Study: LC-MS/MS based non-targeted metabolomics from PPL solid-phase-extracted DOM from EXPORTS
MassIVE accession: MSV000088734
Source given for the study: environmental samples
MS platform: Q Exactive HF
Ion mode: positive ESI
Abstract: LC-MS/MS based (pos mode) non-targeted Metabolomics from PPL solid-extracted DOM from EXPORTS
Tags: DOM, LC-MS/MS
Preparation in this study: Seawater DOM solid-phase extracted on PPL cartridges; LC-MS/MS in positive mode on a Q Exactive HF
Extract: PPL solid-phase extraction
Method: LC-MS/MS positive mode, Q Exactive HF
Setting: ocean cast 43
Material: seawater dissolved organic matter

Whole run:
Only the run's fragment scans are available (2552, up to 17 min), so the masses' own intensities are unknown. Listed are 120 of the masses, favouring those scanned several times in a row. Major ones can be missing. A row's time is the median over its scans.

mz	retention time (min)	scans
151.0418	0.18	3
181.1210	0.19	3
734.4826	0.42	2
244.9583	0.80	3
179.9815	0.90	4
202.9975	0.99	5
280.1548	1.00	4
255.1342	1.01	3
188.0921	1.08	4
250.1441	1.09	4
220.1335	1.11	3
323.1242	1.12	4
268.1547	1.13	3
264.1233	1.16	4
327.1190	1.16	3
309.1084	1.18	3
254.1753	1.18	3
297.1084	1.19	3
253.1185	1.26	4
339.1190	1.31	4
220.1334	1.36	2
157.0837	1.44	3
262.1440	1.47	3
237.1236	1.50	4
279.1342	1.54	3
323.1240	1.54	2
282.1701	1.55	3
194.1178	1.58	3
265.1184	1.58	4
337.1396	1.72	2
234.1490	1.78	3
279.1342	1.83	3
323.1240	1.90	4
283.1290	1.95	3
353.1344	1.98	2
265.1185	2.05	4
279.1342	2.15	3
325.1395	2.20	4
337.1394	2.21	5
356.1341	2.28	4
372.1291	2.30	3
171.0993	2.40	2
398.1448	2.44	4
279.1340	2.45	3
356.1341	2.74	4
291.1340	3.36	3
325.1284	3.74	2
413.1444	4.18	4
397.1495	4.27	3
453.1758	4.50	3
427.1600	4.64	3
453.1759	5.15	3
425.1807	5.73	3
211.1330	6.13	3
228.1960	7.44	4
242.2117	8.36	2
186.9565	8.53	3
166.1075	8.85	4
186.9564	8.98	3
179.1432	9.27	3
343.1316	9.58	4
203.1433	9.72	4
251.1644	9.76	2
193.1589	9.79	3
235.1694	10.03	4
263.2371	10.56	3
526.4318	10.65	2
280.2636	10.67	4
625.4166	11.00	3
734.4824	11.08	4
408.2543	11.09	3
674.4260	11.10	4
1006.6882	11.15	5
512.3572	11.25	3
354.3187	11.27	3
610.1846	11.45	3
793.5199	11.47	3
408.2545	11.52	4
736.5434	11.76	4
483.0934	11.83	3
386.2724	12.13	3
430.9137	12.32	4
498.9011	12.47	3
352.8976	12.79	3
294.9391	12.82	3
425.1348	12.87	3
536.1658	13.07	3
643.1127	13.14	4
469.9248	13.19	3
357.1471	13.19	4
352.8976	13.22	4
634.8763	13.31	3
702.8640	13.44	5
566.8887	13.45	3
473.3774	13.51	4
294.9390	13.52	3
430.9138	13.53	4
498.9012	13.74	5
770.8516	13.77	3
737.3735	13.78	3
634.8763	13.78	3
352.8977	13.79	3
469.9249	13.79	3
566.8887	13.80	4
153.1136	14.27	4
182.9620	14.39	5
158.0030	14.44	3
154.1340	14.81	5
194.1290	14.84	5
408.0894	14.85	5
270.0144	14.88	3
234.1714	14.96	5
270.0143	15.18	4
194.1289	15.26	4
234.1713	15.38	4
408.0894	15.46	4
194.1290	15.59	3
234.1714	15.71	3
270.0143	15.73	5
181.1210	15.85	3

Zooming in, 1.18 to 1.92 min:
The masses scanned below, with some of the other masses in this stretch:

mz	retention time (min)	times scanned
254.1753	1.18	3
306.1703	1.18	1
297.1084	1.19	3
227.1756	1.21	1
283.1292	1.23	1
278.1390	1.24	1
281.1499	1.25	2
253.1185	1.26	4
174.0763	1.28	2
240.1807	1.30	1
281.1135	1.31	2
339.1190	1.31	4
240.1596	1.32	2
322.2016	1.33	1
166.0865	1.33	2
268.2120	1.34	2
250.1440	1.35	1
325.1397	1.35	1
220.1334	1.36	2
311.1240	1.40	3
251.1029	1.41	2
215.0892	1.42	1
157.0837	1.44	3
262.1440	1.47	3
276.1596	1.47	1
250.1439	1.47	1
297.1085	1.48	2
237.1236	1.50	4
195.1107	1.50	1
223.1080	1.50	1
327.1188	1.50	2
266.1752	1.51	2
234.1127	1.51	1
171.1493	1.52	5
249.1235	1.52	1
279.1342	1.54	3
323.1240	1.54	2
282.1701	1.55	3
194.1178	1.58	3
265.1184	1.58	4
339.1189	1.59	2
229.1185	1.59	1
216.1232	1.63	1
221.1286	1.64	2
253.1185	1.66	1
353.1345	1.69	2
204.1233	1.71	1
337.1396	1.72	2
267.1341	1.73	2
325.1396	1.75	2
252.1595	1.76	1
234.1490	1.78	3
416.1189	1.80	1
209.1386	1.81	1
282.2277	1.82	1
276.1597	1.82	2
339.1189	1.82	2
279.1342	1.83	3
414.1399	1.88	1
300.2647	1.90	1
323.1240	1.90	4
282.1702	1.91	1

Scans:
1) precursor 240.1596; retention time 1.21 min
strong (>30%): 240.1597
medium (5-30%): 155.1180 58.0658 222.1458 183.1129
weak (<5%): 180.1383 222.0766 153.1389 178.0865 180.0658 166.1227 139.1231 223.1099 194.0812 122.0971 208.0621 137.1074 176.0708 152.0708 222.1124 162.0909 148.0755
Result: The ion is C13H22NO3+. A better scan would help confirm this.

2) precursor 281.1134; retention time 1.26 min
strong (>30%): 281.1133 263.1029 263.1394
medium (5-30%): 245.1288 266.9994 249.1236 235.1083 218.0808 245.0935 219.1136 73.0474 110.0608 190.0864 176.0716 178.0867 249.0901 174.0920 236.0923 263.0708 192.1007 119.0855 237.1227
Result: Likely formula C13H16N2O5 ([M+H]+, ion C13H17N2O5+).
Fragment ions: m/z 110.0608 C6H8NO+ | m/z 119.0855 C9H11+ | m/z 174.0920 C11H12NO+ | m/z 176.0716 C10H10NO2+ | m/z 178.0867 C10H12NO2+ | m/z 190.0864 C11H12NO2+ loss of C2H5NO3 | m/z 219.1136 C12H15N2O2+ loss of CH2O3 | m/z 235.1083 C12H15N2O3+ loss of CH2O2 | m/z 236.0923 C12H14NO4+ loss of CH3NO | m/z 245.0935 C13H13N2O3+ loss of 2 H2O | m/z 263.1029 C13H15N2O4+ loss of H2O | m/z 281.1133 precursor

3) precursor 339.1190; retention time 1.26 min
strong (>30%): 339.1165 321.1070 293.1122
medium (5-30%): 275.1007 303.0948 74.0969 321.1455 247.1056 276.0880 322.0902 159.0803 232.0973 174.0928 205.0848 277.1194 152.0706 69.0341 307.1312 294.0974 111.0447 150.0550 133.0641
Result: Neutral losses: CH3NO to 294.0974. Small ions: 111.0447 C6H7O2+, 74.0969 C4H12N+, 69.0341 C4H5O+.

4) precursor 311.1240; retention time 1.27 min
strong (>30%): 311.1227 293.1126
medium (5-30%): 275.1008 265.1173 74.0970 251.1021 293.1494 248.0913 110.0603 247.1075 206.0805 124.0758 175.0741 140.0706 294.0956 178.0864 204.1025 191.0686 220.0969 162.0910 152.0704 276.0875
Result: Neutral losses: H2O + NH3 to 276.0875. Small ions: 124.0758 C7H10NO+, 110.0603 C6H8NO+, 74.0970 C4H12N+.

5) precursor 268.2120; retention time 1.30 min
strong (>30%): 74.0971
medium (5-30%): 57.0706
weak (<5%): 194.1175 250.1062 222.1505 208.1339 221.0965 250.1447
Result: Ion formula probably C12H30NO5+.
Fragment ions: m/z 57.0706 C4H9+

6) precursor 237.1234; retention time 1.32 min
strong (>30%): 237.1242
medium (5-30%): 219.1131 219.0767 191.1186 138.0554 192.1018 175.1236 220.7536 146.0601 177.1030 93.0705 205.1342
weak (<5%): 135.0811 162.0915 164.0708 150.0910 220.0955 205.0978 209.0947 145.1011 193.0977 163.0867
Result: [M+H]+ of C12H16N2O3; best candidate, uncertain: Hexobarbital, CN1C(=O)NC(=O)C(C)(C2=CCCCC2)C1=O.
Candidates for C12H16N2O3 [M+H]+, with the chance of each: Hexobarbital, CN1C(=O)NC(=O)C(C)(C2=CCCCC2)C1=O: 56% | other: 44%
Fragment ions: m/z 93.0705 C7H9+ | m/z 135.0811 C9H11O+ | m/z 138.0554 C7H8NO2+ loss of C5H9NO | m/z 145.1011 C11H13+ loss of CH4N2O3 | m/z 146.0601 C9H8NO+ loss of C3H9NO2 | m/z 150.0910 C9H12NO+ loss of C3H5NO2 | m/z 162.0915 C10H12NO+ loss of C2H5NO2 | m/z 163.0867 C9H11N2O+ loss of C3H6O2 | m/z 164.0708 C9H10NO2+ loss of C3H7NO | m/z 175.1236 C11H15N2+ loss of CH2O3 | m/z 177.1030 C10H13N2O+ loss of C2H4O2 | m/z 191.1186 C11H15N2O+ loss of CH2O2 | m/z 192.1018 C11H14NO2+ loss of CH3NO | m/z 193.0977 C10H13N2O2+ loss of C2H4O | m/z 205.0978 C11H13N2O2+ loss of CH4O | m/z 219.1131 C12H15N2O2+ loss of H2O | m/z 237.1242 precursor

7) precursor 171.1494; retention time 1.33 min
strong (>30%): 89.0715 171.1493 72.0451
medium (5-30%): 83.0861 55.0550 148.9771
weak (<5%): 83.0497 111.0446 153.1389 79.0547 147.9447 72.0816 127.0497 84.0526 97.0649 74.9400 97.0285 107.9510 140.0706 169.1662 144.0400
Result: Likely formula C9H18N2O ([M+H]+, ion C9H19N2O+).
Candidates for C9H18N2O [M+H]+, with the chance of each: 3-Cyclohexyl-1,1-dimethylurea, CN(C)C(=O)NC1CCCCC1: 14% | other: 86%
Fragment ions: m/z 55.0550 C4H7+ | m/z 72.0451 C3H6NO+ loss of C6H13N | m/z 83.0497 C5H7O+ loss of C4H12N2 | m/z 83.0861 C6H11+ loss of C3H8N2O | m/z 89.0715 C3H9N2O+ loss of C6H10 | m/z 171.1493 precursor

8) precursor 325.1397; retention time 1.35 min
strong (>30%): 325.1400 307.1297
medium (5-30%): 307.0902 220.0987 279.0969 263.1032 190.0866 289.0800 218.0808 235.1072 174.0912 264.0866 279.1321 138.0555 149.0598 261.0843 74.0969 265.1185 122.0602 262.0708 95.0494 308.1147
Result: Likely formula C15H20N2O6 ([M+H]+, ion C15H21N2O6+).
Fragment ions: m/z 74.0969 C4H12N+ | m/z 95.0494 C6H7O+ | m/z 122.0602 C7H8NO+ | m/z 138.0555 C7H8NO2+ | m/z 149.0598 C9H9O2+ | m/z 174.0912 C11H12NO+ | m/z 190.0866 C11H12NO2+ | m/z 263.1032 C13H15N2O4+ loss of C2H6O2 | m/z 265.1185 C13H17N2O4+ loss of C2H4O2 | m/z 307.1297 C15H19N2O5+ loss of H2O | m/z 308.1147 C15H18NO6+ loss of NH3 | m/z 325.1400 precursor

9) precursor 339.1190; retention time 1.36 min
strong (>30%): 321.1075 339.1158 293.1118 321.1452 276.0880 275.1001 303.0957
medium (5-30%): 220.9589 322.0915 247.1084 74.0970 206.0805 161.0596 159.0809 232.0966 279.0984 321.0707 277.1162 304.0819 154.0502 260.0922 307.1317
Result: Likely formula C15H18N2O7 ([M+H]+, ion C15H19N2O7+).

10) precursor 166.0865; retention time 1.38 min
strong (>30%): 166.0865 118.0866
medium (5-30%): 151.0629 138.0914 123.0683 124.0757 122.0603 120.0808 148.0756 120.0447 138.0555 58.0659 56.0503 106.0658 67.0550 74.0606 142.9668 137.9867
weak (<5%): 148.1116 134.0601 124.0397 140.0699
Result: The ion is C9H12NO2+.
Fragment ions: m/z 56.0503 C3H6N+ | m/z 58.0659 C3H8N+ | m/z 67.0550 C5H7+ loss of C4H5NO2 | m/z 74.0606 C3H8NO+ loss of C6H4O | m/z 106.0658 C7H8N+ loss of C2H4O2 | m/z 120.0447 C7H6NO+ loss of C2H6O | m/z 120.0808 C8H10N+ loss of CH2O2 | m/z 122.0603 C7H8NO+ loss of C2H4O | m/z 123.0683 C7H9NO+• | m/z 124.0397 C6H6NO2+ loss of C3H6 | m/z 124.0757 C7H10NO+ loss of C2H2O | m/z 134.0601 C8H8NO+ loss of CH4O | m/z 138.0555 C7H8NO2+ loss of C2H4 | m/z 138.0914 C8H12NO+ loss of CO | m/z 148.0756 C9H10NO+ loss of H2O | m/z 151.0629 C8H9NO2+• | m/z 166.0865 precursor

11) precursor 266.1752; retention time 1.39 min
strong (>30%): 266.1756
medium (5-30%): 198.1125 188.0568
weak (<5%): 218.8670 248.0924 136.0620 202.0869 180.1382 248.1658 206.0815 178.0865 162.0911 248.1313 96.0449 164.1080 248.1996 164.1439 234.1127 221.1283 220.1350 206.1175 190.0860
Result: Ion formula probably C15H24NO3+.

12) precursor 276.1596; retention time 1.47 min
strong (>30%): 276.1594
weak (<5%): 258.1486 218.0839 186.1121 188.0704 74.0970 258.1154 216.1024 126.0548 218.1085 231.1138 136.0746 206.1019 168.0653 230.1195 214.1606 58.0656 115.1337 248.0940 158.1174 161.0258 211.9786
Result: Ion formula probably C16H22NO3+.

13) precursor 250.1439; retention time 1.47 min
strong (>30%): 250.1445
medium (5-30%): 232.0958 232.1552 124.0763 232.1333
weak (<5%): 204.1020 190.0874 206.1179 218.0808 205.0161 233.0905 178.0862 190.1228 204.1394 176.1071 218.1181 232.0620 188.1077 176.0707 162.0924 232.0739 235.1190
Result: Ion formula probably C14H20NO3+.
Fragment ions: m/z 124.0763 C7H10NO+ | m/z 162.0924 C10H12NO+ loss of C4H8O2 | m/z 176.0707 C10H10NO2+ loss of C4H10O | m/z 176.1071 C11H14NO+ loss of C3H6O2 | m/z 178.0862 C10H12NO2+ loss of C4H8O | m/z 188.1077 C12H14NO+ loss of C2H6O2 | m/z 190.0874 C11H12NO2+ loss of C3H8O | m/z 190.1228 C12H16NO+ loss of C2H4O2 | m/z 204.1020 C12H14NO2+ loss of C2H6O | m/z 204.1394 C13H18NO+ loss of CH2O2 | m/z 206.1179 C12H16NO2+ loss of C2H4O | m/z 218.1181 C13H16NO2+ loss of CH4O | m/z 232.1333 C14H18NO2+ loss of H2O | m/z 250.1445 precursor

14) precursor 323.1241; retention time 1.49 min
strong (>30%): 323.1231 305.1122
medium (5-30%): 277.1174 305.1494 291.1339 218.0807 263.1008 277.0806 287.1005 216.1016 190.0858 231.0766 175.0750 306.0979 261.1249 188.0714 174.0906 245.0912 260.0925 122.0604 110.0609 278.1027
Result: Ion formula probably C15H19N2O6+. A better scan would help confirm this.

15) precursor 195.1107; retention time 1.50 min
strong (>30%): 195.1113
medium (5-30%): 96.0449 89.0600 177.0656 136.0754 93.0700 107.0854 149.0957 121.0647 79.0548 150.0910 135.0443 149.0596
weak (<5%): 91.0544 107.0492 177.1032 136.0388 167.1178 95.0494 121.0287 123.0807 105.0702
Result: Small ions: 89.0600 C4H9O2+. Commonly read as 89.0600 (polyethylene glycol unit), though other structures fit.

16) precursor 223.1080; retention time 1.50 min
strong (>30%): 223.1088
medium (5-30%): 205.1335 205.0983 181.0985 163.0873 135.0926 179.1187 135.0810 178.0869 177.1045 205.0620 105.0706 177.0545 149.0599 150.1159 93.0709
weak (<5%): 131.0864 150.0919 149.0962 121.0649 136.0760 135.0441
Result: The ion is C11H15N2O3+.
Fragment ions: m/z 93.0709 C7H9+ | m/z 105.0706 C8H9+ | m/z 121.0649 C8H9O+ | m/z 131.0864 C10H11+ loss of CH4N2O3 | m/z 135.0441 C8H7O2+ loss of C3H8N2O | m/z 135.0810 C9H11O+ loss of C2H4N2O2 | m/z 135.0926 C8H11N2+ loss of C3H4O3 | m/z 136.0760 C8H10NO+ loss of C3H5NO2 | m/z 149.0599 C9H9O2+ loss of C2H6N2O | m/z 149.0962 C10H13O+ loss of CH2N2O2 | m/z 150.0919 C9H12NO+ loss of C2H3NO2 | m/z 150.1159 C9H14N2+• | m/z 163.0873 C9H11N2O+ loss of C2H4O2 | m/z 177.0545 C10H9O3+ loss of CH6N2 | m/z 178.0869 C10H12NO2+ loss of CH3NO | m/z 179.1187 C10H15N2O+ loss of CO2 | m/z 181.0985 C9H13N2O2+ loss of C2H2O | m/z 205.0983 C11H13N2O2+ loss of H2O | m/z 223.1088 precursor

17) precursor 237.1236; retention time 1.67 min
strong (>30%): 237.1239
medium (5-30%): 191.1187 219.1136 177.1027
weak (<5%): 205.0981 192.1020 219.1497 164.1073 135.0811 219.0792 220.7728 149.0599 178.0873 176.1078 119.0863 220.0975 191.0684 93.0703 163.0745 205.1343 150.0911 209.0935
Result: The ion is C12H17N2O3+.
Fragment ions: m/z 93.0703 C7H9+ | m/z 119.0863 C9H11+ | m/z 135.0811 C9H11O+ | m/z 149.0599 C9H9O2+ loss of C3H8N2O | m/z 150.0911 C9H12NO+ loss of C3H5NO2 | m/z 164.1073 C10H14NO+ loss of C2H3NO2 | m/z 176.1078 C11H14NO+ loss of CH3NO2 | m/z 177.1027 C10H13N2O+ loss of C2H4O2 | m/z 178.0873 C10H12NO2+ loss of C2H5NO | m/z 191.1187 C11H15N2O+ loss of CH2O2 | m/z 192.1020 C11H14NO2+ loss of CH3NO | m/z 205.0981 C11H13N2O2+ loss of CH4O | m/z 209.0935 C10H13N2O3+ loss of C2H4 | m/z 219.1136 C12H15N2O2+ loss of H2O | m/z 220.0975 C12H14NO3+ loss of NH3 | m/z 237.1239 precursor

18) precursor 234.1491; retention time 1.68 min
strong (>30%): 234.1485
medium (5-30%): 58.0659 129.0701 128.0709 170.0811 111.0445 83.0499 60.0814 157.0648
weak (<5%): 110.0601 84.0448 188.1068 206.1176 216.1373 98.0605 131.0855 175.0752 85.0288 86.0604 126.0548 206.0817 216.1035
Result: The ion is C14H20NO2+.
Fragment ions: m/z 58.0659 C3H8N+ | m/z 60.0814 C3H10N+ | m/z 83.0499 C5H7O+ | m/z 84.0448 C4H6NO+ | m/z 85.0288 C4H5O2+ | m/z 86.0604 C4H8NO+ | m/z 98.0605 C5H8NO+ | m/z 110.0601 C6H8NO+ | m/z 111.0445 C6H7O2+ | m/z 126.0548 C6H8NO2+ | m/z 128.0709 C6H10NO2+ | m/z 129.0701 C10H9+ | m/z 131.0855 C10H11+ | m/z 157.0648 C11H9O+ | m/z 175.0752 C11H11O2+ loss of C3H9N | m/z 188.1068 C12H14NO+ loss of C2H6O | m/z 206.1176 C12H16NO2+ loss of C2H4 | m/z 234.1485 precursor

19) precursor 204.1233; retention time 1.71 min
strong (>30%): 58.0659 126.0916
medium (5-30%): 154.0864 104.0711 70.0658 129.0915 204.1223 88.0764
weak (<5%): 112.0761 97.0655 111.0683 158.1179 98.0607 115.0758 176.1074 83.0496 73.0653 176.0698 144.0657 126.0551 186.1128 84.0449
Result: The ion is C9H18NO4+. Class: Carboxylic acids and derivatives.
Fragment ions: m/z 58.0659 C3H8N+ | m/z 70.0658 C4H8N+ | m/z 88.0764 C4H10NO+ | m/z 97.0655 C6H9O+ | m/z 104.0711 C4H10NO2+ | m/z 112.0761 C6H10NO+ loss of C3H8O3 | m/z 126.0916 C7H12NO+ loss of C2H6O3 | m/z 129.0915 C7H13O2+ loss of C2H5NO2 | m/z 154.0864 C8H12NO2+ | m/z 158.1179 C8H16NO2+ loss of CH2O2 | m/z 204.1223 precursor

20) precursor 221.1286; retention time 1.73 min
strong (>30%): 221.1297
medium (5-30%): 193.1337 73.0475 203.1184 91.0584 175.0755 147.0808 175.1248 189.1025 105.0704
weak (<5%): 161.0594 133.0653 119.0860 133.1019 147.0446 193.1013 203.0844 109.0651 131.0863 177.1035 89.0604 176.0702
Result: The ion is C12H17N2O2+.
Fragment ions: m/z 105.0704 C8H9+ | m/z 109.0651 C7H9O+ | m/z 119.0860 C9H11+ | m/z 131.0863 C10H11+ loss of C2H6N2O2 | m/z 133.0653 C9H9O+ loss of C3H8N2O | m/z 133.1019 C10H13+ loss of C2H4N2O2 | m/z 147.0446 C9H7O2+ loss of C3H10N2 | m/z 147.0808 C10H11O+ loss of C2H6N2O | m/z 161.0594 C10H9O2+ loss of C2H8N2 | m/z 175.0755 C11H11O2+ loss of CH6N2 | m/z 177.1035 C10H13N2O+ loss of C2H4O | m/z 189.1025 C11H13N2O+ loss of CH4O | m/z 193.1337 C11H17N2O+ loss of CO | m/z 203.1184 C12H15N2O+ loss of H2O | m/z 221.1297 precursor

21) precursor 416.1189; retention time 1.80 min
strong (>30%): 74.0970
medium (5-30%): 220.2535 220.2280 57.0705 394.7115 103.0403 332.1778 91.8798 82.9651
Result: Ranked ion formulas (unconfirmed): C17H22NO11+ 0.57. Assuming C17H22NO11+: assigned product ions: 103.0403 C4H7O3+, 57.0705 C4H9+.

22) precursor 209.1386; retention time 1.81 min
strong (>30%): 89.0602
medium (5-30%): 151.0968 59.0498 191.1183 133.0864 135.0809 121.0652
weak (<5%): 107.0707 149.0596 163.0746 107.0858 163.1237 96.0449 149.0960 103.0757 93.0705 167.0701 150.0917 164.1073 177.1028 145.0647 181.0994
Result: Likely formula C9H20O5 ([M+H]+, ion C9H21O5+).
Candidates for C9H20O5 [M+H]+, with the chance of each: 2-[2-[2-(2-hydroxyethoxy)ethoxy]ethoxy]propan-1-ol, CC(CO)OCCOCCOCCO (in silico): 5% | 1-[2-[2-(2-hydroxyethoxy)ethoxy]ethoxy]propan-1-ol, CCC(O)OCCOCCOCCO: 5% | 3-[2-[2-(2-hydroxyethoxy)ethoxy]ethoxy]propan-1-ol, OCCCOCCOCCOCCO (in silico): 3% | other: 87%
Fragment ions: m/z 59.0498 C3H7O+ | m/z 89.0602 C4H9O2+ | m/z 107.0707 C4H11O3+ | m/z 121.0652 C8H9O+ | m/z 133.0864 C6H13O3+ loss of C3H8O2 | m/z 151.0968 C6H15O4+ loss of C3H6O

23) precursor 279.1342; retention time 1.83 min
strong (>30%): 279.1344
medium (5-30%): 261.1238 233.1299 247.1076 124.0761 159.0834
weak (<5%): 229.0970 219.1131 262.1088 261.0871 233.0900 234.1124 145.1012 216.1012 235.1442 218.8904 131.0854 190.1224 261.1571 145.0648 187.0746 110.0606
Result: The ion is C14H19N2O4+.
Fragment ions: m/z 110.0606 C6H8NO+ | m/z 124.0761 C7H10NO+ | m/z 131.0854 C10H11+ | m/z 145.0648 C10H9O+ | m/z 145.1012 C11H13+ | m/z 190.1224 C12H16NO+ loss of C2H3NO3 | m/z 219.1131 C12H15N2O2+ loss of C2H4O2 | m/z 233.1299 C13H17N2O2+ loss of CH2O2 | m/z 234.1124 C13H16NO3+ loss of CH3NO | m/z 235.1442 C13H19N2O2+ loss of CO2 | m/z 261.1238 C14H17N2O3+ loss of H2O | m/z 262.1088 C14H16NO4+ loss of NH3 | m/z 279.1344 precursor

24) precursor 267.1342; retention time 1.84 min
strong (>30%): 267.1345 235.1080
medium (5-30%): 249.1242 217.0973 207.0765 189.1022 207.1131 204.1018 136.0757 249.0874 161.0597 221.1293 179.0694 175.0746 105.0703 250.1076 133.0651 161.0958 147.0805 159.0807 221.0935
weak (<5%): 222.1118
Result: The ion is C13H19N2O4+.
Fragment ions: m/z 105.0703 C8H9+ | m/z 133.0651 C9H9O+ | m/z 136.0757 C8H10NO+ | m/z 147.0805 C10H11O+ | m/z 159.0807 C11H11O+ | m/z 161.0597 C10H9O2+ | m/z 161.0958 C11H13O+ | m/z 189.1022 C11H13N2O+ loss of C2H6O3 | m/z 204.1018 C12H14NO2+ loss of CH5NO2 | m/z 207.0765 C10H11N2O3+ loss of C3H8O | m/z 207.1131 C11H15N2O2+ loss of C2H4O2 | m/z 217.0973 C12H13N2O2+ | m/z 221.0935 C11H13N2O3+ loss of C2H6O | m/z 221.1293 C12H17N2O2+ loss of CH2O2 | m/z 235.1080 C12H15N2O3+ loss of CH4O | m/z 249.1242 C13H17N2O3+ loss of H2O | m/z 250.1076 C13H16NO4+ loss of NH3 | m/z 267.1345 precursor

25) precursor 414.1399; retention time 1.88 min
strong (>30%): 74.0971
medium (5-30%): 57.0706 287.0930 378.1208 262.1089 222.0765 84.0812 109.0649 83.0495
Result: Precursor ion composition C18H24NO10+; no structure assigned.
Fragment ions: m/z 57.0706 C4H9+ | m/z 83.0495 C5H7O+ | m/z 109.0649 C7H9O+ | m/z 222.0765 C11H12NO4+ | m/z 262.1089 C14H16NO4+ | m/z 287.0930 C16H15O5+ | m/z 378.1208 C18H20NO8+ loss of 2 H2O

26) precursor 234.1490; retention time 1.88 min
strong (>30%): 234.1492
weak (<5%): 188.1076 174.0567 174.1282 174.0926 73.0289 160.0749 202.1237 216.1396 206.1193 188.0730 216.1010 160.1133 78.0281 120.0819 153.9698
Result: The ion is C14H20NO2+.
Fragment ions: m/z 73.0289 C3H5O2+ | m/z 120.0819 C8H10N+ | m/z 160.1133 C11H14N+ loss of C3H6O2 | m/z 174.0926 C11H12NO+ loss of C3H8O | m/z 174.1282 C12H16N+ loss of C2H4O2 | m/z 188.1076 C12H14NO+ loss of C2H6O | m/z 202.1237 C13H16NO+ loss of CH4O | m/z 206.1193 C12H16NO2+ loss of C2H4 | m/z 216.1396 C14H18NO+ loss of H2O | m/z 234.1492 precursor

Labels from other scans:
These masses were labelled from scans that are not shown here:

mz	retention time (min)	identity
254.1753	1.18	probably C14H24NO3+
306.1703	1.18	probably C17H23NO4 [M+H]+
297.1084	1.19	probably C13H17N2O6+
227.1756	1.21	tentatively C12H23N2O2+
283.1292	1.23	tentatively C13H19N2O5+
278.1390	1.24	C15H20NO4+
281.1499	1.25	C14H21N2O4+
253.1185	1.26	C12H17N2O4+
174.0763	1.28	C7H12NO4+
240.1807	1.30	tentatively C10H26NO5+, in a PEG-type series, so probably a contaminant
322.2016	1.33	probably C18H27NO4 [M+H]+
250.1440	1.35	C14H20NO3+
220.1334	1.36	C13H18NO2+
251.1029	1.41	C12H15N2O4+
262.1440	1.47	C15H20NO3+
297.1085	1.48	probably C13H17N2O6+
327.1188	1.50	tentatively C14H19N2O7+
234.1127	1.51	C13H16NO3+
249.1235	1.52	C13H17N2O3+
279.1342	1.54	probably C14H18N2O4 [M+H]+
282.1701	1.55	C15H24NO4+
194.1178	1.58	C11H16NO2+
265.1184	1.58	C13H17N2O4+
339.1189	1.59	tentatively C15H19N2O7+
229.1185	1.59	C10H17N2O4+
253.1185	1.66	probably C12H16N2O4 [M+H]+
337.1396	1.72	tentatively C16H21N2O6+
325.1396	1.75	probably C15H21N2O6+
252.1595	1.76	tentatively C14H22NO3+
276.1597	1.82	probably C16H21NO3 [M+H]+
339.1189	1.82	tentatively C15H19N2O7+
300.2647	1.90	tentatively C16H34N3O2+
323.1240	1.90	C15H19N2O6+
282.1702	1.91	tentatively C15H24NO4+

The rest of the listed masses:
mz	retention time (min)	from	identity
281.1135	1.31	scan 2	probably C13H16N2O5 [M+H]+
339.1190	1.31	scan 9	probably C15H18N2O7 [M+H]+
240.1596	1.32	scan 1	probably C13H22NO3+
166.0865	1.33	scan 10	C9H12NO2+
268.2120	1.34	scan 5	tentatively C12H30NO5+
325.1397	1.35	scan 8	probably C15H20N2O6 [M+H]+
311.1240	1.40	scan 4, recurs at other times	no label (perhaps background, or a peak's tail)
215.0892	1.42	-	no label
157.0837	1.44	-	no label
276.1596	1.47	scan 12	tentatively C16H22NO3+
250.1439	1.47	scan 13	tentatively C14H20NO3+
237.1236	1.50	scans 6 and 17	tentatively Hexobarbital, C12H16N2O3 [M+H]+
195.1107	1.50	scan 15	no label
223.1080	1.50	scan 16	C11H15N2O3+
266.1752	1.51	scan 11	tentatively C15H24NO3+
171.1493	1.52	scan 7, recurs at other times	probably C9H18N2O [M+H]+ (perhaps background, or a peak's tail)
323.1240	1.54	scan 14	tentatively C15H19N2O6+
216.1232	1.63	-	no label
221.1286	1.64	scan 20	C12H17N2O2+
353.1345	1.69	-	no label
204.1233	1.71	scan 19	C9H18NO4+
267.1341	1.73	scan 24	C13H19N2O4+
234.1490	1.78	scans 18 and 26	C14H20NO2+
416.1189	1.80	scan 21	no label
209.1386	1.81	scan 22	probably C9H20O5 [M+H]+
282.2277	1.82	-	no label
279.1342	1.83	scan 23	C14H19N2O4+
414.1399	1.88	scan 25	C18H24NO10+